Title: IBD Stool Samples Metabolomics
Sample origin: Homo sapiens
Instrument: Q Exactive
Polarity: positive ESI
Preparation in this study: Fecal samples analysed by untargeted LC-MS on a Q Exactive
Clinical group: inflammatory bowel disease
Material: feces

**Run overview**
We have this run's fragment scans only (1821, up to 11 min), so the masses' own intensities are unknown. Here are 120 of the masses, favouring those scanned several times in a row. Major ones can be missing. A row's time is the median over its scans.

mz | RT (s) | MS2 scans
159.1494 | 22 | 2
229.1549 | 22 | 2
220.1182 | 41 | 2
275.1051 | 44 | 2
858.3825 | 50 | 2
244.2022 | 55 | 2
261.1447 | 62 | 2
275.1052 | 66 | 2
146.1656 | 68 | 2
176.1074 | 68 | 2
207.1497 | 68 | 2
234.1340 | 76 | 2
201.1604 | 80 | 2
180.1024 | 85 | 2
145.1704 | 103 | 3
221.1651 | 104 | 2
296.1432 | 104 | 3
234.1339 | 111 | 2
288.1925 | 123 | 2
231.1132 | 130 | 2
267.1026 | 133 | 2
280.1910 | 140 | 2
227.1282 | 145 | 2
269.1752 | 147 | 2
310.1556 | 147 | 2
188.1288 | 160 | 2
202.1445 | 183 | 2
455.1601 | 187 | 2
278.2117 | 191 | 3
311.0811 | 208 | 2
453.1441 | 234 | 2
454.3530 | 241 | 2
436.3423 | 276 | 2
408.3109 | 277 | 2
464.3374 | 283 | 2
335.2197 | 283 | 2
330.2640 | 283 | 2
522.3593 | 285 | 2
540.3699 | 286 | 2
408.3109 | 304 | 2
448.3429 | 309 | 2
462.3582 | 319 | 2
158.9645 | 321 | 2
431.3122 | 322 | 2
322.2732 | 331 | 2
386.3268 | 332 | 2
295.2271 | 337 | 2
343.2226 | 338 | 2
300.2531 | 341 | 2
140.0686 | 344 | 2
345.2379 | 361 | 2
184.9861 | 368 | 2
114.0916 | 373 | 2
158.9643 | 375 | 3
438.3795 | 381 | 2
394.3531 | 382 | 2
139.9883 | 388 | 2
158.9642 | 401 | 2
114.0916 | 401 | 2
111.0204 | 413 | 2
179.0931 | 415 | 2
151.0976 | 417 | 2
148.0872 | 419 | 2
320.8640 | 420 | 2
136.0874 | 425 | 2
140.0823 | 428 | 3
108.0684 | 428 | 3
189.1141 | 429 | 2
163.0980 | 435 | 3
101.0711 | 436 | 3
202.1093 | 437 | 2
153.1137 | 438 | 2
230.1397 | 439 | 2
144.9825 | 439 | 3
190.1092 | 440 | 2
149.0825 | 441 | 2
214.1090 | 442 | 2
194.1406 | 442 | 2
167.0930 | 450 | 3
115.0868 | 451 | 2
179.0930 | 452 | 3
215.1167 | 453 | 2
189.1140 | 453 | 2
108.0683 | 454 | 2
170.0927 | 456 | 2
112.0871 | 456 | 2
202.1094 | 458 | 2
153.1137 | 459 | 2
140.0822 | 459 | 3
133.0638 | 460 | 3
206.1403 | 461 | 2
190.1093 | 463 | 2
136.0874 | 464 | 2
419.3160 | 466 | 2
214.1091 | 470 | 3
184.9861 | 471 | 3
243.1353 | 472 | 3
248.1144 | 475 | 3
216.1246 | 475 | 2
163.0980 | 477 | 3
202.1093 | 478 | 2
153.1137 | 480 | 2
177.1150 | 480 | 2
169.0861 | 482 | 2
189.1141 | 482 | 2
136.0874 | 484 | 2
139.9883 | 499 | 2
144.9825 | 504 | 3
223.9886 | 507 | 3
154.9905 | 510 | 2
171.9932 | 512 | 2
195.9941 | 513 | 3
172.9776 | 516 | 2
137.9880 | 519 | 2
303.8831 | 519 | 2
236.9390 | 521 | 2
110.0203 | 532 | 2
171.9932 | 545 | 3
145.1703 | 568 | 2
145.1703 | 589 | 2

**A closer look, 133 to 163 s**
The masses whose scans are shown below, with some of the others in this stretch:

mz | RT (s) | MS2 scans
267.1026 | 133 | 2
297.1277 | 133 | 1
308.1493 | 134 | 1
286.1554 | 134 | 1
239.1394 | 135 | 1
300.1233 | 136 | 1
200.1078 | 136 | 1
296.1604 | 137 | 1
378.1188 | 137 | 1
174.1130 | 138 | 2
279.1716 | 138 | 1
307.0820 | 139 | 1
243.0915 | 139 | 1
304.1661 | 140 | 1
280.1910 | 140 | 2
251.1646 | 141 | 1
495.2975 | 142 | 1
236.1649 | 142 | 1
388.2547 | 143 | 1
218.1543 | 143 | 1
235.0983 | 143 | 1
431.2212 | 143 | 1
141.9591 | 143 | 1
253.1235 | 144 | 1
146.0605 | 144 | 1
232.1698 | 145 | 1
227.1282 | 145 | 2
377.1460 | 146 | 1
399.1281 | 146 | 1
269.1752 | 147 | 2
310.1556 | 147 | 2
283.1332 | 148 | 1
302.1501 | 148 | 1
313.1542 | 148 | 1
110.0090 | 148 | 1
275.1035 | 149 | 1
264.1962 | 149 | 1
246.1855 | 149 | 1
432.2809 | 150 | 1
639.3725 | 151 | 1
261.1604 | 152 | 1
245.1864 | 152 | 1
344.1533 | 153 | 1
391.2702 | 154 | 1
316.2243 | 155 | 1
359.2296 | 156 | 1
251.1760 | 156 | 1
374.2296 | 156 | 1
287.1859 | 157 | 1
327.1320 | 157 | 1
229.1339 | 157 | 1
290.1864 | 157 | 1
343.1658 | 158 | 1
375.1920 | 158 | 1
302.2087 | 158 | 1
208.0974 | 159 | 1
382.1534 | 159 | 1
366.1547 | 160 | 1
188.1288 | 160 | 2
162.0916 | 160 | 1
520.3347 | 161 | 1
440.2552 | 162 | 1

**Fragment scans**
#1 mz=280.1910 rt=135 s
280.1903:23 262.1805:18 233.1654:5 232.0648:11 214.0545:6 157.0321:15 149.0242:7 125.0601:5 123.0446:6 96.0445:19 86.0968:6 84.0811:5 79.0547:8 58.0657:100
Ion formula C16H26NO3+; adduct and structure open.
Peak assignments: 58.0657 C3H8N+ | 79.0547 C6H7+ | 84.0811 C5H10N+ loss of C11H16O3 | 86.0968 C5H12N+ loss of C11H14O3 | 96.0445 C5H6NO+ loss of C11H20O2 | 123.0446 C7H7O2+ loss of C9H19NO | 125.0601 C7H9O2+ loss of C9H17NO | 149.0242 C8H5O3+ | 262.1805 C16H24NO2+ loss of H2O | 280.1903 precursor

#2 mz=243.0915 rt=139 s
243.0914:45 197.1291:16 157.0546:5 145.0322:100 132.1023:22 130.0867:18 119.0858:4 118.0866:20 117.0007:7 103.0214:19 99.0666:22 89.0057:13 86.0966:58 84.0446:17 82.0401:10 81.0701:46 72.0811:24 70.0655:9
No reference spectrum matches. Formula candidates: C9H15N4O2S+ 0.59. If right, neutral C9H14N4O2S, [M+H]+. Under C9H15N4O2S+: assigned product ions: 157.0546 C5H9N4S+, 145.0322 C6H9O2S+, 130.0867 C6H12NO2+, 118.0866 C5H12NO2+, 117.0007 C4H5O2S+, 103.0214 C4H7OS+, 89.0057 C3H5OS+, 86.0966 C5H12N+, 84.0446 C4H6NO+, 82.0401 C3H4N3+, 81.0701 C6H9+, 72.0811 C4H10N+, 70.0655 C4H8N+.

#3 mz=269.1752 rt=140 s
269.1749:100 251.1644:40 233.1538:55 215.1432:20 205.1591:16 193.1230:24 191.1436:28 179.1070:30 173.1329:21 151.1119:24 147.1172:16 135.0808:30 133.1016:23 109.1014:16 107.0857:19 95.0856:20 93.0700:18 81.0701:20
Ion formula C15H25O4+; adduct and structure open.
Peak assignments: 81.0701 C6H9+ loss of C9H16O4 | 93.0700 C7H9+ loss of C8H16O4 | 95.0856 C7H11+ loss of C8H14O4 | 107.0857 C8H11+ loss of C7H14O4 | 109.1014 C8H13+ loss of C7H12O4 | 133.1016 C10H13+ loss of C5H12O4 | 135.0808 C9H11O+ loss of C6H14O3 | 147.1172 C11H15+ loss of C4H10O4 | 151.1119 C10H15O+ loss of C5H10O3 | 173.1329 C13H17+ | 179.1070 C11H15O2+ loss of C4H10O2 | 191.1436 C13H19O+ loss of C2H6O3 | 193.1230 C12H17O2+ loss of C3H8O2 | 205.1591 C14H21O+ loss of CH2O2 + H2O | 215.1432 C15H19O+ loss of 3 H2O | 233.1538 C15H21O2+ loss of 2 H2O | 251.1644 C15H23O3+ loss of H2O | 269.1749 precursor

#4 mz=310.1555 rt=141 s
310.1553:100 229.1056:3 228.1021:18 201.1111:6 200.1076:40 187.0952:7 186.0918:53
C18H20N3O2+; most likely C18H19N3O2 as [M+H]+. No structure assigned. Likely class: Indoles and derivatives.
Ranked candidates for C18H19N3O2 [M+H]+: Cc1nccn1CC1CCc2c(c3cccc(O)c3n2C)C1=O (0.27) | Cc1nccn1CC1CCc2c(c3ccc(O)cc3n2C)C1=O (0.13) | Cc1nccn1CC1CCc2c(c3cc(O)ccc3n2C)C1=O (0.10) | not listed (0.50)
Peak assignments: 186.0918 C12H12NO+ loss of C6H8N2O | 200.1076 C13H14NO+ loss of C5H6N2O | 228.1021 C14H14NO2+ loss of C4H6N2 | 310.1553 precursor

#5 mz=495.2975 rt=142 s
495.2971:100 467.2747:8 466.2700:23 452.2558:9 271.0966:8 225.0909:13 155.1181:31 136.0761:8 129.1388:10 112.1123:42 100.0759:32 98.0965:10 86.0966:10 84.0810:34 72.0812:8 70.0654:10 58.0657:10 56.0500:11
C28H39N4O4+; most likely C28H38N4O4 as [M+H]+. No structure assigned.
Ranked candidates for C28H38N4O4 [M+H]+: O=C1CC2NCCCNCCCCN(CCCN1)C(=O)CCc1ccc(O)c(c1)Oc1ccc2cc1 (in silico) (0.13) | O=C1CC(c2ccc(O)cc2)NCCCNCCCCN(C(=O)C=Cc2ccc(O)cc2)CCCN1 (0.03) | not listed (0.84)
Peak assignments: 56.0500 C3H6N+ | 58.0657 C3H8N+ | 70.0654 C4H8N+ | 72.0812 C4H10N+ | 84.0810 C5H10N+ | 86.0966 C5H12N+ | 98.0965 C6H12N+ | 100.0759 C5H10NO+ | 112.1123 C7H14N+ | 129.1388 C7H17N2+ | 136.0761 C8H10NO+ | 155.1181 C8H15N2O+ | 225.0909 C15H13O2+ | 271.0966 C16H15O4+ | 452.2558 C26H34N3O4+ loss of C2H5N | 466.2700 C27H36N3O4+ loss of CH3N | 495.2971 precursor

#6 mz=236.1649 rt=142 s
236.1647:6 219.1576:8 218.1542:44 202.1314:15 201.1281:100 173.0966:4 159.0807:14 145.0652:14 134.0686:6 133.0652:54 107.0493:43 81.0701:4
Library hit: C(CN)(c1ccc(O)cc1)C1(O)CCCCC1; C14H21NO2; [M+H]+. Belongs to Organooxygen compounds.
Peak assignments: 81.0701 C6H9+ loss of C8H13NO2 | 107.0493 C7H7O+ loss of C7H15NO | 133.0652 C9H9O+ loss of C5H13NO | 159.0807 C11H11O+ | 173.0966 C12H13O+ | 201.1281 C14H17O+ loss of H2O + NH3 | 218.1542 C14H20NO+ loss of H2O | 236.1647 precursor

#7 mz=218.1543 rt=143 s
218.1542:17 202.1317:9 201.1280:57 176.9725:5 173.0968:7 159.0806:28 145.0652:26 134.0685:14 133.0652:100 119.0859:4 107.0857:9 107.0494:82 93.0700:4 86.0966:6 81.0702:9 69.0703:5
Comes out with scan 6, and together they fit one molecule, C14H21NO2, as [M+H]+ there and [M+H-H2O]+ here. That would make the ion C14H20NO+.
Peak assignments: 69.0703 C5H9+ loss of C9H11NO | 81.0702 C6H9+ loss of C8H11NO | 86.0966 C5H12N+ loss of C9H8O | 93.0700 C7H9+ loss of C7H11NO | 107.0494 C7H7O+ loss of C7H13N | 107.0857 C8H11+ loss of C6H9NO | 119.0859 C9H11+ loss of C5H9NO | 133.0652 C9H9O+ loss of C5H11N | 145.0652 C10H9O+ loss of C4H11N | 159.0806 C11H11O+ loss of C3H9N | 173.0968 C12H13O+ loss of C2H7N | 201.1280 C14H17O+ loss of NH3 | 218.1542 precursor

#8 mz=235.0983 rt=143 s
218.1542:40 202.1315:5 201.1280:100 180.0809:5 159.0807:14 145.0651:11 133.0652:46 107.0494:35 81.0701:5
Ion formula probably C14H11N4+. This spectrum alone may not be enough to confirm it. Some main peaks are unassigned, so the spectrum may be mixed.

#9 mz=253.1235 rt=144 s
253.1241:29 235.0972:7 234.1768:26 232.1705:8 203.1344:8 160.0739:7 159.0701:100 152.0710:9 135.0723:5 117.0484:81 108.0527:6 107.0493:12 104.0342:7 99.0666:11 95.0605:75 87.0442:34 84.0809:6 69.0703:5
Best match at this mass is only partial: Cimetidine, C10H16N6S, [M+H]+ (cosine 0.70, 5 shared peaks). Formula candidates: C10H17N6S+ 0.17. Low-mass fragments fit 107.0493 C7H7O+, 104.0342 C3H6NO3+, 99.0666 C3H7N4+, 95.0605 C5H7N2+, 87.0442 C4H7O2+, 84.0809 C5H10N+, 69.0703 C5H9+.

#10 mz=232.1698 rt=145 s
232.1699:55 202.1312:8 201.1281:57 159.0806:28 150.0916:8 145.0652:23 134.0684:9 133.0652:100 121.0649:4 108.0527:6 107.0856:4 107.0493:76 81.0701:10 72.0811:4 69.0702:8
Ion formula C15H22NO+; adduct and structure open.
Peak assignments: 69.0702 C5H9+ loss of C10H13NO | 72.0811 C4H10N+ loss of C11H12O | 81.0701 C6H9+ loss of C9H13NO | 107.0493 C7H7O+ loss of C8H15N | 107.0856 C8H11+ loss of C7H11NO | 121.0649 C8H9O+ loss of C7H13N | 133.0652 C9H9O+ loss of C6H13N | 145.0652 C10H9O+ loss of C5H13N | 150.0916 C9H12NO+ loss of C6H10 | 159.0806 C11H11O+ loss of C4H11N | 201.1281 C14H17O+ loss of CH5N | 232.1699 precursor

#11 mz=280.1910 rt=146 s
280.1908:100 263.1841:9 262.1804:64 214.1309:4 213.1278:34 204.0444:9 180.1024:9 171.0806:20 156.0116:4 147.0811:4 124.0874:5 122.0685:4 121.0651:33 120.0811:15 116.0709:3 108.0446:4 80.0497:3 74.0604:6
C16H26NO3+; most likely C16H25NO3 as [M+H]+. No structure assigned.
Ranked candidates for C16H25NO3 [M+H]+: CNCC(c1ccc(OC)cc1)C1(O)CCC(O)CC1 (in silico) (0.13) | not listed (0.87)
Peak assignments: 74.0604 C3H8NO+ | 80.0497 C5H6N+ | 108.0446 C6H6NO+ loss of C10H20O2 | 116.0709 C5H10NO2+ loss of C11H16O | 120.0811 C8H10N+ loss of C8H16O3 | 121.0651 C8H9O+ loss of C8H17NO2 | 147.0811 C10H11O+ loss of C6H15NO2 | 180.1024 C10H14NO2+ loss of C6H12O | 213.1278 C15H17O+ | 262.1804 C16H24NO2+ loss of H2O | 280.1908 precursor

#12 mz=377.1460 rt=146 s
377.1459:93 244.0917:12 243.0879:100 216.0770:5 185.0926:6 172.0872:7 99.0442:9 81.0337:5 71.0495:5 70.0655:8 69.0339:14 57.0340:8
C17H20N4O6, seen as [M+H]+. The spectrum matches Riboflavin, Cc1cc2nc3c(O)nc(=O)nc-3n(CC(O)C(O)C(O)CO)c2cc1C (MSI level 2). Regioisomers cannot be ruled out by MS2. Compound class: Pteridines and derivatives.
Peak assignments: 57.0340 C3H5O+ | 69.0339 C4H5O+ | 71.0495 C4H7O+ | 81.0337 C5H5O+ | 99.0442 C5H7O2+ | 172.0872 C10H10N3+ | 216.0770 C11H10N3O2+ loss of C6H11NO4 | 243.0879 C12H11N4O2+ loss of C5H10O4 | 377.1459 precursor

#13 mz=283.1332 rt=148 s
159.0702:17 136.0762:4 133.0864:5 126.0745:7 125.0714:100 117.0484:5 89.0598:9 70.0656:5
Ion formula probably C18H19O3+. This spectrum alone may not be enough to confirm it. Some main peaks are unassigned, so the spectrum may be mixed.

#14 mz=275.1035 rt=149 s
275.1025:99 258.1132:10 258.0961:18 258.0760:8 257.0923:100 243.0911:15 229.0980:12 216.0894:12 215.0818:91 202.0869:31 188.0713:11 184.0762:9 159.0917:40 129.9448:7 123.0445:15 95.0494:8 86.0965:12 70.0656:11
C14H15N2O4+; most likely C14H14N2O4 as [M+H]+. No structure assigned.
Ranked candidates for C14H14N2O4 [M+H]+: O=C(O)CC1NC(C(=O)O)Cc2c1[nH]c1ccccc21 (in silico) (0.13) | CC1(C(=O)O)NC(C(=O)O)Cc2c1[nH]c1ccccc21 (0.03) | not listed (0.84)
Peak assignments: 70.0656 C4H8N+ | 95.0494 C6H7O+ loss of C8H8N2O3 | 123.0445 C7H7O2+ loss of C7H8N2O2 | 159.0917 C10H11N2+ loss of C4H4O4 | 184.0762 C12H10NO+ loss of C2H5NO3 | 188.0713 C11H10NO2+ loss of C3H5NO2 | 202.0869 C12H12NO2+ loss of C2H3NO2 | 215.0818 C12H11N2O2+ loss of C2H4O2 | 216.0894 C12H12N2O2+• | 229.0980 C13H13N2O2+ loss of CH2O2 | 257.0923 C14H13N2O3+ loss of H2O | 258.0760 C14H12NO4+ loss of NH3 | 275.1025 precursor

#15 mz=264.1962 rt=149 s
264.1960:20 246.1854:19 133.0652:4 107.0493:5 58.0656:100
[M+H]+, C16H25NO2, CN(C)CC(c1ccc(O)cc1)C1(O)CCCCC1, Desvenlafaxine [level 2]. Belongs to Organic oxygen compounds / Organooxygen compounds.
Peak assignments: 58.0656 C3H8N+ dimethyliminium | 107.0493 C7H7O+ loss of C9H19NO | 133.0652 C9H9O+ loss of C7H17NO | 246.1854 C16H24NO+ loss of H2O | 264.1960 precursor

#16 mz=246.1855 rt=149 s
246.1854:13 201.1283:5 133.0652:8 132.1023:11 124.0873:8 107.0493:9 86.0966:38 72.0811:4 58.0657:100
Comes out with scan 15, and the two masses fit one molecule, C16H25NO2, as [M+H]+ there and [M+H-H2O]+ here. The ion is then C16H24NO+.
Peak assignments: 58.0657 C3H8N+ loss of C13H16O | 72.0811 C4H10N+ loss of C12H14O | 86.0966 C5H12N+ loss of C11H12O | 107.0493 C7H7O+ loss of C9H17N | 133.0652 C9H9O+ loss of C7H15N | 201.1283 C14H17O+ loss of C2H7N | 246.1854 precursor

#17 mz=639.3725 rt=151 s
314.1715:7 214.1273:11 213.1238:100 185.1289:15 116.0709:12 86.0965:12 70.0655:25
Ion formula probably C30H51N6O9+. Likely class: Polypeptides.
Peak assignments: 70.0655 C4H8N+ | 86.0965 C5H12N+ | 116.0709 C5H10NO2+ | 185.1289 C9H17N2O2+ | 213.1238 C10H17N2O3+ | 314.1715 C14H24N3O5+

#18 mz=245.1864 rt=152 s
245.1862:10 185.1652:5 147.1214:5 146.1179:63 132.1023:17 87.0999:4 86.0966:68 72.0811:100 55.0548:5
C12H25N2O3+; most likely C12H24N2O3 as [M+H]+. No structure assigned. Likely class: Carboxylic acids and derivatives.
Peak assignments: 55.0548 C4H7+ loss of C8H18N2O3 | 72.0811 C4H10N+ loss of C8H15NO3 | 86.0966 C5H12N+ loss of C7H13NO3 | 132.1023 C6H14NO2+ loss of C6H11NO | 146.1179 C7H16NO2+ loss of C5H9NO | 185.1652 C10H21N2O+ loss of C2H4O2 | 245.1862 precursor

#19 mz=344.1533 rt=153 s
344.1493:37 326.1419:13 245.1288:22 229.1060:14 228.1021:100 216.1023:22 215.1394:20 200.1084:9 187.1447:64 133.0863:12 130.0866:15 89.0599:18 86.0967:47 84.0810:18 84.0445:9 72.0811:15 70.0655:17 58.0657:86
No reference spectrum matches. Formula: undetermined. Precursor loses H2O to 326.1419. Low-mass fragments fit 133.0863 C6H13O3+, 130.0866 C6H12NO2+, 89.0599 C4H9O2+, 86.0967 C5H12N+, 84.0810 C5H10N+, 84.0445 C4H6NO+, 72.0811 C4H10N+, 70.0655 C4H8N+, 58.0657 C3H8N+. Often a marker: 89.0599 (polyethylene glycol unit), 86.0967 (leucine or isoleucine immonium), 84.0810 (lysine or pipecolate immonium); isomers are possible.

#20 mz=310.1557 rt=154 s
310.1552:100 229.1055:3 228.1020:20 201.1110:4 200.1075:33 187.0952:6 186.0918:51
C18H20N3O2+; most likely C18H19N3O2 as [M+H]+. No structure assigned. Likely class: Indoles and derivatives.
Ranked candidates for C18H19N3O2 [M+H]+: Cc1nccn1CC1CCc2c(c3cccc(O)c3n2C)C1=O (0.27) | Cc1nccn1CC1CCc2c(c3ccc(O)cc3n2C)C1=O (0.13) | Cc1nccn1CC1CCc2c(c3cc(O)ccc3n2C)C1=O (0.10) | not listed (0.50)
Peak assignments: 186.0918 C12H12NO+ loss of C6H8N2O | 200.1075 C13H14NO+ loss of C5H6N2O | 228.1020 C14H14NO2+ loss of C4H6N2 | 310.1552 precursor

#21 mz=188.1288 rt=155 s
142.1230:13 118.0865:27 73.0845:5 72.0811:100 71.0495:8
C9H18NO3+; most likely C9H17NO3 as [M+H]+. No structure assigned. Likely class: Carboxylic acids and derivatives.
Ranked candidates for C9H17NO3 [M+H]+: 2-(butanoylamino)pentanoic acid, CCCC(=O)NC(CCC)C(=O)O (0.06) | 3-methyl-2-(2-methylpropanoylamino)butanoic acid, CC(C)C(=O)NC(C(=O)O)C(C)C (0.06) | Val-C4:0, CCCC(=O)NC(C(=O)O)C(C)C (in silico) (0.04) | not listed (0.84)
Peak assignments: 71.0495 C4H7O+ loss of C5H11NO2 | 72.0811 C4H10N+ loss of C5H8O3 | 118.0865 C5H12NO2+ loss of C4H6O | 142.1230 C8H16NO+ loss of CH2O2

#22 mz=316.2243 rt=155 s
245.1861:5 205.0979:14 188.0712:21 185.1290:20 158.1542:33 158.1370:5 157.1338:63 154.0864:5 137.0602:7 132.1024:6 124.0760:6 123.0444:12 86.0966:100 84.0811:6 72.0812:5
C15H30N3O4+; most likely C15H29N3O4 as [M+H]+. No structure assigned.
Ranked candidates for C15H29N3O4 [M+H]+: Ala-Ile-Ile, CCC(C)C(NC(=O)C(NC(=O)C(C)N)C(C)CC)C(=O)O (0.08) | Ala-Ile-Leu, CCC(C)C(NC(=O)C(C)N)C(=O)NC(CC(C)C)C(=O)O (0.06) | Ala-Leu-Ile, CCC(C)C(NC(=O)C(CC(C)C)NC(=O)C(C)N)C(=O)O (0.05) | Ala-Leu-Leu, CC(C)CC(NC(=O)C(CC(C)C)NC(=O)C(C)N)C(=O)O (0.03) | not listed (0.78)
Peak assignments: 72.0812 C4H10N+ | 84.0811 C5H10N+ | 86.0966 C5H12N+ | 123.0444 C7H7O2+ | 124.0760 C7H10NO+ loss of C8H20N2O3 | 132.1024 C6H14NO2+ loss of C9H16N2O2 | 137.0602 C8H9O2+ | 154.0864 C8H12NO2+ loss of C7H18N2O2 | 157.1338 C8H17N2O+ loss of C7H13NO3 | 158.1542 C9H20NO+ loss of C6H10N2O3 | 185.1290 C9H17N2O2+ loss of C6H13NO2 | 245.1861 C12H25N2O3+ loss of C3H5NO

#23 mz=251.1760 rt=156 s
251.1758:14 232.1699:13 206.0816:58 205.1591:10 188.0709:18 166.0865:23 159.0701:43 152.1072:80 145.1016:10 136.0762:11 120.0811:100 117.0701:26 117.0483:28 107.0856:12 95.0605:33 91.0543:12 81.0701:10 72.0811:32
C14H23N2O2+; most likely C14H22N2O2 as [M+H]+. No structure assigned.
Ranked candidates for C14H22N2O2 [M+H]+: CC(C)C(N)C(=O)NC(CO)Cc1ccccc1 (0.10) | not listed (0.90)
Peak assignments: 72.0811 C4H10N+ loss of C10H13NO2 | 81.0701 C6H9+ loss of C8H14N2O2 | 91.0543 C7H7+ loss of C7H16N2O2 | 95.0605 C5H7N2+ loss of C9H16O2 | 107.0856 C8H11+ loss of C6H12N2O2 | 117.0701 C9H9+ loss of C5H14N2O2 | 120.0811 C8H10N+ loss of C6H13NO2 | 136.0762 C8H10NO+ loss of C6H13NO | 145.1016 C11H13+ loss of C3H10N2O2 | 152.1072 C9H14NO+ loss of C5H9NO | 166.0865 C9H12NO2+ loss of C5H11N | 251.1758 precursor

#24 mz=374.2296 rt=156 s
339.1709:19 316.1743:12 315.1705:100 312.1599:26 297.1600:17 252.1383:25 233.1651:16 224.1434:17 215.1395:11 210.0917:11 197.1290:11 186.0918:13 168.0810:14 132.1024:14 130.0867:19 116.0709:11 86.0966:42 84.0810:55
C17H32N3O6+; most likely C17H31N3O6 as [M+H]+. No structure assigned.
Peak assignments: 84.0810 C5H10N+ | 86.0966 C5H12N+ | 116.0709 C5H10NO2+ | 130.0867 C6H12NO2+ | 132.1024 C6H14NO2+ | 168.0810 C12H10N+ | 186.0918 C12H12NO+ | 197.1290 C10H17N2O2+ loss of C7H15NO4 | 215.1395 C10H19N2O3+ loss of C7H13NO3 | 224.1434 C16H18N+ | 233.1651 C14H21N2O+

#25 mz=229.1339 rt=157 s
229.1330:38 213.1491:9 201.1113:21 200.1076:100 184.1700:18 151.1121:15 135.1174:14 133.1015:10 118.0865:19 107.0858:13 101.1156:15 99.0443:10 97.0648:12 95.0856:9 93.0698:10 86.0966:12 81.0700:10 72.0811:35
[M+H]+ of C14H16N2O, probably 5-methoxy-3-(1,2,3,6-tetrahydropyridin-4-yl)-1H-indole, COc1ccc2[nH]cc(C3=CCNCC3)c2c1.
Ranked candidates for C14H16N2O [M+H]+: 5-methoxy-3-(1,2,3,6-tetrahydropyridin-4-yl)-1H-indole, COc1ccc2[nH]cc(C3=CCNCC3)c2c1 (0.81) | not listed (0.19)
Peak assignments: 72.0811 C4H10N+ loss of C10H7NO | 81.0700 C6H9+ loss of C8H8N2O | 86.0966 C5H12N+ loss of C9H5NO | 93.0698 C7H9+ loss of C7H8N2O | 95.0856 C7H11+ loss of C7H6N2O | 97.0648 C6H9O+ loss of C8H8N2 | 107.0858 C8H11+ loss of C6H6N2O | 133.1015 C10H13+ loss of C4H4N2O | 135.1174 C10H15+ loss of C4H2N2O | 151.1121 C10H15O+ loss of C4H2N2 | 200.1076 C13H14NO+ loss of CH3N | 229.1330 precursor

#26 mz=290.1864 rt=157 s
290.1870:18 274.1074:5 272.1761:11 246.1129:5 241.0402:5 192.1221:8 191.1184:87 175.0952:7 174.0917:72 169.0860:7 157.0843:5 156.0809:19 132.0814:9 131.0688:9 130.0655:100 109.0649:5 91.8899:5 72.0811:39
Tentatively CC(C)C(N)C(=O)NC(CO)Cc1c[nH]c2ccccc12 (C16H23N3O2, [M+H]+).
Ranked candidates for C16H23N3O2 [M+H]+: CC(C)C(N)C(=O)NC(CO)Cc1c[nH]c2ccccc12 (0.61) | CCCC(N)C(=O)NC(CO)Cc1c[nH]c2ccccc12 (0.23) | not listed (0.16)
Peak assignments: 72.0811 C4H10N+ | 109.0649 C7H9O+ loss of C9H15N3O | 130.0655 C9H8N+ loss of C7H16N2O2 | 132.0814 C9H10N+ loss of C7H14N2O2 | 156.0809 C11H10N+ loss of C5H14N2O2 | 174.0917 C11H12NO+ loss of C5H12N2O | 191.1184 C11H15N2O+ loss of C5H9NO | 272.1761 C16H22N3O+ loss of H2O | 290.1870 precursor

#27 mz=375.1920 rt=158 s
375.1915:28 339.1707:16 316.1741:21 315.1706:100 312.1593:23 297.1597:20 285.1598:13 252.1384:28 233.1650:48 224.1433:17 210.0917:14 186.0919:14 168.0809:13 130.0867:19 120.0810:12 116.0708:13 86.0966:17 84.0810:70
C20H27N2O5+; most likely C20H26N2O5 as [M+H]+. No structure assigned.
Peak assignments: 84.0810 C5H10N+ | 86.0966 C5H12N+ | 116.0708 C5H10NO2+ | 120.0810 C8H10N+ | 130.0867 C6H12NO2+ | 168.0809 C12H10N+ | 186.0919 C12H12NO+ loss of C8H15NO4 | 210.0917 C14H12NO+ loss of C6H15NO4 | 224.1433 C16H18N+ loss of C4H9NO5 | 233.1650 C14H21N2O+ loss of C6H6O4 | 252.1384 C17H18NO+ loss of C3H9NO4 | 285.1598 C17H21N2O2+ loss of C3H6O3 | 297.1597 C18H21N2O2+ loss of C2H6O3 | 312.1593 C19H22NO3+ loss of CH5NO2 | 315.1706 C18H23N2O3+ loss of C2H4O2 | 339.1707 C20H23N2O3+ loss of 2 H2O | 375.1915 precursor

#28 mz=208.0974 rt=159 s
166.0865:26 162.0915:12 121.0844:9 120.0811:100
[M+H]+ of N-acetylphenylalanine (C11H13NO3); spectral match. CC(=O)NC(Cc1ccccc1)C(=O)O. (Carboxylic acids and derivatives).
Peak assignments: 120.0811 C8H10N+ phenylalanine immonium | 162.0915 C10H12NO+ loss of CH2O2 | 166.0865 C9H12NO2+ loss of C2H2O

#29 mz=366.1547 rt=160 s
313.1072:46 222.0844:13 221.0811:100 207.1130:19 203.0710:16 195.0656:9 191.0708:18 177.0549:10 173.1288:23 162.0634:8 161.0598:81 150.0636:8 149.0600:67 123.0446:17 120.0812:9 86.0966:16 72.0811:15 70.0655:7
C18H24NO7+; most likely C18H20O7 as [M+NH4]+. No structure assigned.
Peak assignments: 123.0446 C7H7O2+ | 149.0600 C9H9O2+ | 161.0598 C10H9O2+ | 177.0549 C10H9O3+ loss of C8H15NO4 | 191.0708 C11H11O3+ loss of C7H13NO4 | 195.0656 C10H11O4+ loss of C8H13NO3 | 203.0710 C12H11O3+ loss of C6H13NO4 | 221.0811 C12H13O4+ loss of C6H11NO3 | 313.1072 C18H17O5+ loss of 2 H2O + NH3

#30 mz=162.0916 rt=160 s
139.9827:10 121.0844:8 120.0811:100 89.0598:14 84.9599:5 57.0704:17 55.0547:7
Ion formula C10H12NO+; adduct and structure open. Possibly formed in the source.
Peak assignments: 55.0547 C4H7+ loss of C6H5NO | 57.0704 C4H9+ loss of C6H3NO | 120.0811 C8H10N+ loss of C2H2O

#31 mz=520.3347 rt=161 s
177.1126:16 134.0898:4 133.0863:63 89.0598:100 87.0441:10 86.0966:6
Ion formula C22H50NO12+; adduct and structure open. Likely class: Organooxygen compounds.
Peak assignments: 87.0441 C4H7O2+ | 89.0598 C4H9O2+ | 133.0863 C6H13O3+ | 177.1126 C8H17O4+

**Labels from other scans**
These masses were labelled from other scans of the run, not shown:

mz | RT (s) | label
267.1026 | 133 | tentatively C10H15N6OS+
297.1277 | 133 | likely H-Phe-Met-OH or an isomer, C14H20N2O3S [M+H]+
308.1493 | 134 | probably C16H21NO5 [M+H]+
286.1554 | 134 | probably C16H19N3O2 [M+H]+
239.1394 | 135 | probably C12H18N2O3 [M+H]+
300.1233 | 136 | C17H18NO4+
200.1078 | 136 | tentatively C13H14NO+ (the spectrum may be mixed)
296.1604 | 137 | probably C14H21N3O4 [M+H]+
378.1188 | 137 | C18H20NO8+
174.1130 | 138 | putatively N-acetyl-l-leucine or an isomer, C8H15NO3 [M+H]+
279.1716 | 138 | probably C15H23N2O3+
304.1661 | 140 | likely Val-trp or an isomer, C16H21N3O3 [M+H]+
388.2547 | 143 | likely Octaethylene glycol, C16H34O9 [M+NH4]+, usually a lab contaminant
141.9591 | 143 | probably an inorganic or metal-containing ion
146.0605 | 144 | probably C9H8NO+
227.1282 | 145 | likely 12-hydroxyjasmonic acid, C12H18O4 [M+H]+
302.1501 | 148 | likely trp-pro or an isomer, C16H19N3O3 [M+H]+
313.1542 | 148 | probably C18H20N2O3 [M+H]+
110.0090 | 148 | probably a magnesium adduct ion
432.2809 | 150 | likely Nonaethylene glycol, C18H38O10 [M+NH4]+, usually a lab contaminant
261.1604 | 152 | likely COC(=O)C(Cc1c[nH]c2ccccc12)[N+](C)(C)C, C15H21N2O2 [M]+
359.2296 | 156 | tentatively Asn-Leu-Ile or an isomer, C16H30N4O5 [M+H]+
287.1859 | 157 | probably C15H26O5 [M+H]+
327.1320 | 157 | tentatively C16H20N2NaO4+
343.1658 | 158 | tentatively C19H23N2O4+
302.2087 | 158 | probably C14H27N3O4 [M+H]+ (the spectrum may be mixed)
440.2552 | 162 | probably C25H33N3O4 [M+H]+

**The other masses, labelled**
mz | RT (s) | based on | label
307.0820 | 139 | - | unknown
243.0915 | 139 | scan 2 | unknown
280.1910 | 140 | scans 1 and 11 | probably C16H25NO3 [M+H]+
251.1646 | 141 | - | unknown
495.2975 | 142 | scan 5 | probably C28H38N4O4 [M+H]+
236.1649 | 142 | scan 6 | putatively NCC(c1ccc(O)cc1)C1(O)CCCCC1, C14H21NO2 [M+H]+
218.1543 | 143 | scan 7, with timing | probably [M+H-H2O]+ of the molecule that gives 236.1649 (putatively NCC(c1ccc(O)cc1)C1(O)CCCCC1)
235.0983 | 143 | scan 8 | tentatively C14H11N4+ (the spectrum may be mixed)
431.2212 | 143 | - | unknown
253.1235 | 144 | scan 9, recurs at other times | unknown (perhaps background, or a peak's tail)
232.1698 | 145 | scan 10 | C15H22NO+
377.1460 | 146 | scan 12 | putatively Riboflavin, C17H20N4O6 [M+H]+
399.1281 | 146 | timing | probably [M+Na]+ of the molecule that gives 377.1460 (putatively Riboflavin)
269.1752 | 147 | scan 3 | C15H25O4+
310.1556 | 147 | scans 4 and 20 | probably C18H19N3O2 [M+H]+
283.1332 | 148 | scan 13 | tentatively C18H19O3+ (the spectrum may be mixed)
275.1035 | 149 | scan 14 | probably C14H14N2O4 [M+H]+
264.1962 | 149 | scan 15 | putatively Desvenlafaxine, C16H25NO2 [M+H]+
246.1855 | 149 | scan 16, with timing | probably [M+H-H2O]+ of the molecule that gives 264.1962 (putatively Desvenlafaxine)
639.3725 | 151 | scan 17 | tentatively C30H51N6O9+
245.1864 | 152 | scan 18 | probably C12H24N2O3 [M+H]+
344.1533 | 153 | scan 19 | unknown
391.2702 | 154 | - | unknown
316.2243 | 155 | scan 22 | probably C15H29N3O4 [M+H]+
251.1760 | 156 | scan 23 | probably C14H22N2O2 [M+H]+
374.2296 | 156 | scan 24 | probably C17H31N3O6 [M+H]+
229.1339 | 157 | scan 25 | likely 5-methoxy-3-(1,2,3,6-tetrahydropyridin-4-yl)-1H-indole, C14H16N2O [M+H]+
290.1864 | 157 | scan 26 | tentatively CC(C)C(N)C(=O)NC(CO)Cc1c[nH]c2ccccc12, C16H23N3O2 [M+H]+
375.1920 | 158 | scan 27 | probably C20H26N2O5 [M+H]+
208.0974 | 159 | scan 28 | putatively N-acetylphenylalanine, C11H13NO3 [M+H]+
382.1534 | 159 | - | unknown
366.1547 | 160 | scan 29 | probably C18H20O7 [M+NH4]+
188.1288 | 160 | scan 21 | probably C9H17NO3 [M+H]+
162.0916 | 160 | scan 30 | C10H12NO+
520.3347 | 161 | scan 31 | C22H50NO12+

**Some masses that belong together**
- At 142 s, 2 masses probably come from one molecule, putatively NCC(c1ccc(O)cc1)C1(O)CCCCC1 (C14H21NO2): 236.1649 [M+H]+ and 218.1543 [M+H-H2O]+.
- At 146 s, 2 masses probably come from one molecule, putatively Riboflavin (C17H20N4O6): 377.1460 [M+H]+ and 399.1281 [M+Na]+.
- At 149 s, 2 masses probably come from one molecule, putatively Desvenlafaxine (C16H25NO2): 264.1962 [M+H]+ and 246.1855 [M+H-H2O]+.